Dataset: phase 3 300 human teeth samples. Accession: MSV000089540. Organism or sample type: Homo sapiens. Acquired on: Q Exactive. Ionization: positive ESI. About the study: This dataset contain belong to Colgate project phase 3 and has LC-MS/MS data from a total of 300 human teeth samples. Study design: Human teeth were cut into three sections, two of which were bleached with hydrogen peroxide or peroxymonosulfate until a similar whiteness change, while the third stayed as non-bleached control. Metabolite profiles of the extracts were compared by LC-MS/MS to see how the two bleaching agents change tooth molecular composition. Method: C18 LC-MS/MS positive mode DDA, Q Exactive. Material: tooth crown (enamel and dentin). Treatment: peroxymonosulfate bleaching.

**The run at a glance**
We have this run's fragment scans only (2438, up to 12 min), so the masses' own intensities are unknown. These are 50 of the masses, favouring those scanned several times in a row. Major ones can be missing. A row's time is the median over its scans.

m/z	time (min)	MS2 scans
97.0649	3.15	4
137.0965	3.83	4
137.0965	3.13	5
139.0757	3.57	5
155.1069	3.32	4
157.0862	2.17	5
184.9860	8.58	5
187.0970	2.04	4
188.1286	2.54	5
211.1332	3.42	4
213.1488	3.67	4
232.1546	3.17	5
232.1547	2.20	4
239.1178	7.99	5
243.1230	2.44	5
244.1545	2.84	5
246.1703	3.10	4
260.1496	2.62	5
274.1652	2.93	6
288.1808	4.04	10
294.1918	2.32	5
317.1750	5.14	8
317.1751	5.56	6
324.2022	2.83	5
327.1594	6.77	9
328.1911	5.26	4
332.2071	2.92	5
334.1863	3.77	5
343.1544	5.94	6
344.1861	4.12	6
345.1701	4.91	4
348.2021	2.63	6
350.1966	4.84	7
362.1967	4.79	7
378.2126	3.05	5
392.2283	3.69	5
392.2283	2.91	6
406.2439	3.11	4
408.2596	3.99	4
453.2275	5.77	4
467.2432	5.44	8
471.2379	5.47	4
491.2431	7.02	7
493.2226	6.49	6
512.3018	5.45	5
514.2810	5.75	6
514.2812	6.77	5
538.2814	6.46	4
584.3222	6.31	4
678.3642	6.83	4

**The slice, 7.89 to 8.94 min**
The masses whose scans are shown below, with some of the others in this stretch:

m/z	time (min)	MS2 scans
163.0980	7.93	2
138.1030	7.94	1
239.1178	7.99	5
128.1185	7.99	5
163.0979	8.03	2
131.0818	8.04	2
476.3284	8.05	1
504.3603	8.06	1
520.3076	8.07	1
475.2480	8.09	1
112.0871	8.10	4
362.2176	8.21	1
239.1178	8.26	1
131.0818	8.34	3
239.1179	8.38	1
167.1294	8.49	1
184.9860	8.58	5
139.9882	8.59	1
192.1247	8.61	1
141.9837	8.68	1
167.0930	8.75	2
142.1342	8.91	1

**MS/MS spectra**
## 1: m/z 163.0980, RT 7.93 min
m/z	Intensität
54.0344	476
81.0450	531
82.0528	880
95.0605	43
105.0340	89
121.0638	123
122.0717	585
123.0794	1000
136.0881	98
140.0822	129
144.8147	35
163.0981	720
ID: Ion formula C8H11N4+; adduct and structure open.
Annotated peaks: 54.0344 C3H4N+ | 81.0450 C4H5N2+ | 95.0605 C5H7N2+ | 121.0638 C6H7N3+• | 122.0717 C6H8N3+ | 136.0881 C7H10N3+ | 163.0981 C8H11N4+ precursor

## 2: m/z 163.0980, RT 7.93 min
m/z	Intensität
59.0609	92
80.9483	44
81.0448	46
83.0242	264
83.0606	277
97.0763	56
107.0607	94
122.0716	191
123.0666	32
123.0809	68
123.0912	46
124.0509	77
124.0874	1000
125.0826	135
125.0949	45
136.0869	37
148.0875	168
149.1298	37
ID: Ion formula C8H11N4+; adduct and structure open.
Annotated peaks: 59.0609 C2H7N2+ | 81.0448 C4H5N2+ | 83.0606 C4H7N2+ | 97.0763 C5H9N2+ | 107.0607 C6H7N2+ | 122.0716 C6H8N3+ | 124.0874 C6H10N3+ | 125.0826 C5H9N4+

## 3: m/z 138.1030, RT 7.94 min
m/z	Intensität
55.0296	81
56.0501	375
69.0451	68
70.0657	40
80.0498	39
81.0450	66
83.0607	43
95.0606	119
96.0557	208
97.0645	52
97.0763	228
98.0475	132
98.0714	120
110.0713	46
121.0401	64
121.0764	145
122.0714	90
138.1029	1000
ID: Ion formula C7H12N3+; adduct and structure open.
Annotated peaks: 55.0296 C2H3N2+ | 56.0501 C3H6N+ | 69.0451 C3H5N2+ | 70.0657 C4H8N+ | 80.0498 C5H6N+ | 81.0450 C4H5N2+ | 83.0607 C4H7N2+ | 95.0606 C5H7N2+ | 96.0557 C4H6N3+ | 97.0763 C5H9N2+ | 98.0714 C4H8N3+ | 110.0713 C5H8N3+ | 121.0764 C7H9N2+ | 122.0714 C6H8N3+ | 138.1029 C7H12N3+ precursor

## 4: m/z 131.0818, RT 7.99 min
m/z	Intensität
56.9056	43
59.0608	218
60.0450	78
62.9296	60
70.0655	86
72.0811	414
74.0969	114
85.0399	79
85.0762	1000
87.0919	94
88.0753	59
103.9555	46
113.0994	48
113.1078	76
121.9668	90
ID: Likely formula C5H10N2O2 ([M+H]+, ion C5H11N2O2+). Likely class: Carboxylic acids and derivatives.
Annotated peaks: 59.0608 C2H7N2+ | 60.0450 C2H6NO+ | 70.0655 C4H8N+ | 72.0811 C4H10N+ | 85.0399 C3H5N2O+ | 85.0762 C4H9N2+ | 87.0919 C4H11N2+ | 88.0753 C4H10NO+
Candidates for C5H10N2O2 [M+H]+, with the chance of each: O=C(O)C1CCCNN1 (0.20) | 1-amino-l-proline, NN1CCCC1C(=O)O (0.06) | piperazine-2-carboxylic acid, O=C(O)C1CNCCN1 (0.05) | other (0.69)

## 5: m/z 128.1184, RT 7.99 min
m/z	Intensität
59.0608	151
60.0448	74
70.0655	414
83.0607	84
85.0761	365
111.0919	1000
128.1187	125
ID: Ion formula C6H14N3+; adduct and structure open.
Annotated peaks: 59.0608 C2H7N2+ | 70.0655 C4H8N+ | 83.0607 C4H7N2+ | 85.0761 C4H9N2+ | 111.0919 C6H11N2+ | 128.1187 C6H14N3+ precursor
Candidates for C6H13N3 [M+H]+, with the chance of each: 2-(2-methyl-4,5-dihydroimidazol-1-yl)ethanamine, CC1=NCCN1CCN (0.10) | other (0.90)

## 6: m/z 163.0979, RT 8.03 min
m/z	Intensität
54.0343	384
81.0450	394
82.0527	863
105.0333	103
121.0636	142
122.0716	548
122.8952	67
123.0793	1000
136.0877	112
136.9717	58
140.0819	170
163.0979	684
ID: Ion formula C8H11N4+; adduct and structure open.
Annotated peaks: 54.0343 C3H4N+ | 81.0450 C4H5N2+ | 105.0333 C5H3N3+• | 121.0636 C6H7N3+• | 122.0716 C6H8N3+ | 136.0877 C7H10N3+ | 163.0979 C8H11N4+ precursor

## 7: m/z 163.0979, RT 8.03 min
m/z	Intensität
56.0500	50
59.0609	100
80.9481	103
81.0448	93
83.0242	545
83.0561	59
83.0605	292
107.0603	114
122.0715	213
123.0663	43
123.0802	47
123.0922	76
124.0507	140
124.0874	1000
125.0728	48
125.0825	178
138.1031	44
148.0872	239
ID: Ion formula C8H11N4+; adduct and structure open.
Annotated peaks: 56.0500 C3H6N+ | 59.0609 C2H7N2+ | 81.0448 C4H5N2+ | 83.0605 C4H7N2+ | 107.0603 C6H7N2+ | 122.0715 C6H8N3+ | 124.0874 C6H10N3+ | 125.0825 C5H9N4+

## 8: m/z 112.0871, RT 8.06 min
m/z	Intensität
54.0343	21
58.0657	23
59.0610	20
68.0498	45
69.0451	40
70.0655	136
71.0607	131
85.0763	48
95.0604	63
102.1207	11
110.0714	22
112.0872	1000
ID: Ion formula C5H10N3+; adduct and structure open.
Annotated peaks: 54.0343 C3H4N+ | 58.0657 C3H8N+ | 59.0610 C2H7N2+ | 68.0498 C4H6N+ | 69.0451 C3H5N2+ | 70.0655 C4H8N+ | 71.0607 C3H7N2+ | 85.0763 C4H9N2+ | 95.0604 C5H7N2+ | 112.0872 C5H10N3+ precursor

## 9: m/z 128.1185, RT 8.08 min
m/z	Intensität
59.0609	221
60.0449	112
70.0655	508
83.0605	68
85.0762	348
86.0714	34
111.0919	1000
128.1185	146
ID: Ion formula C6H14N3+; adduct and structure open.
Annotated peaks: 59.0609 C2H7N2+ | 70.0655 C4H8N+ | 83.0605 C4H7N2+ | 85.0762 C4H9N2+ | 111.0919 C6H11N2+ | 128.1185 C6H14N3+ precursor
Candidates for C6H13N3 [M+H]+, with the chance of each: 2-(2-methyl-4,5-dihydroimidazol-1-yl)ethanamine, CC1=NCCN1CCN (0.10) | other (0.90)

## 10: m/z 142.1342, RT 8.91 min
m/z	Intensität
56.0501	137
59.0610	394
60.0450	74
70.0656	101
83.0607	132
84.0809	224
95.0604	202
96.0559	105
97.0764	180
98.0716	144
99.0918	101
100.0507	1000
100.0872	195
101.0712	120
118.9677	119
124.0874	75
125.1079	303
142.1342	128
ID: Ion formula C7H16N3+; adduct and structure open.
Annotated peaks: 56.0501 C3H6N+ | 59.0610 C2H7N2+ | 70.0656 C4H8N+ | 83.0607 C4H7N2+ | 84.0809 C5H10N+ | 97.0764 C5H9N2+ | 98.0716 C4H8N3+ | 99.0918 C5H11N2+ | 100.0872 C4H10N3+ | 125.1079 C7H13N2+ | 142.1342 C7H16N3+ precursor

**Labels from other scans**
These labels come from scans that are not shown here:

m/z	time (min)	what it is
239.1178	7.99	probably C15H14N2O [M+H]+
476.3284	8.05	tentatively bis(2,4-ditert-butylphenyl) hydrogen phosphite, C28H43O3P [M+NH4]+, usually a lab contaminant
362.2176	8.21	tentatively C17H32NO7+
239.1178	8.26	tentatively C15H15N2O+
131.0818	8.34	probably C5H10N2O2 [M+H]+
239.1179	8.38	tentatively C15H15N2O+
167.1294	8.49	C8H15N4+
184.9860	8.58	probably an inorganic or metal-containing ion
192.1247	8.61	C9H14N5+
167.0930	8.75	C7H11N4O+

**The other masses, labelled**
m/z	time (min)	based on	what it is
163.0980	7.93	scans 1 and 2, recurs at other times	C8H11N4+ (perhaps background, or a peak's tail)
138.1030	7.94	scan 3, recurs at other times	C7H12N3+ (perhaps background, or a peak's tail)
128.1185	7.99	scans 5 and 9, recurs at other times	C6H14N3+ (perhaps background, or a peak's tail)
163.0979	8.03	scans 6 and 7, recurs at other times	C8H11N4+ (perhaps background, or a peak's tail)
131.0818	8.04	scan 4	probably C5H10N2O2 [M+H]+
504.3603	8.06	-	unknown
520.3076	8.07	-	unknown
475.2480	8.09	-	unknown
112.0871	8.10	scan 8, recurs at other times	C5H10N3+ (perhaps background, or a peak's tail)
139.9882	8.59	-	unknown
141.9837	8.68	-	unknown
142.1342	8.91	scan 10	C7H16N3+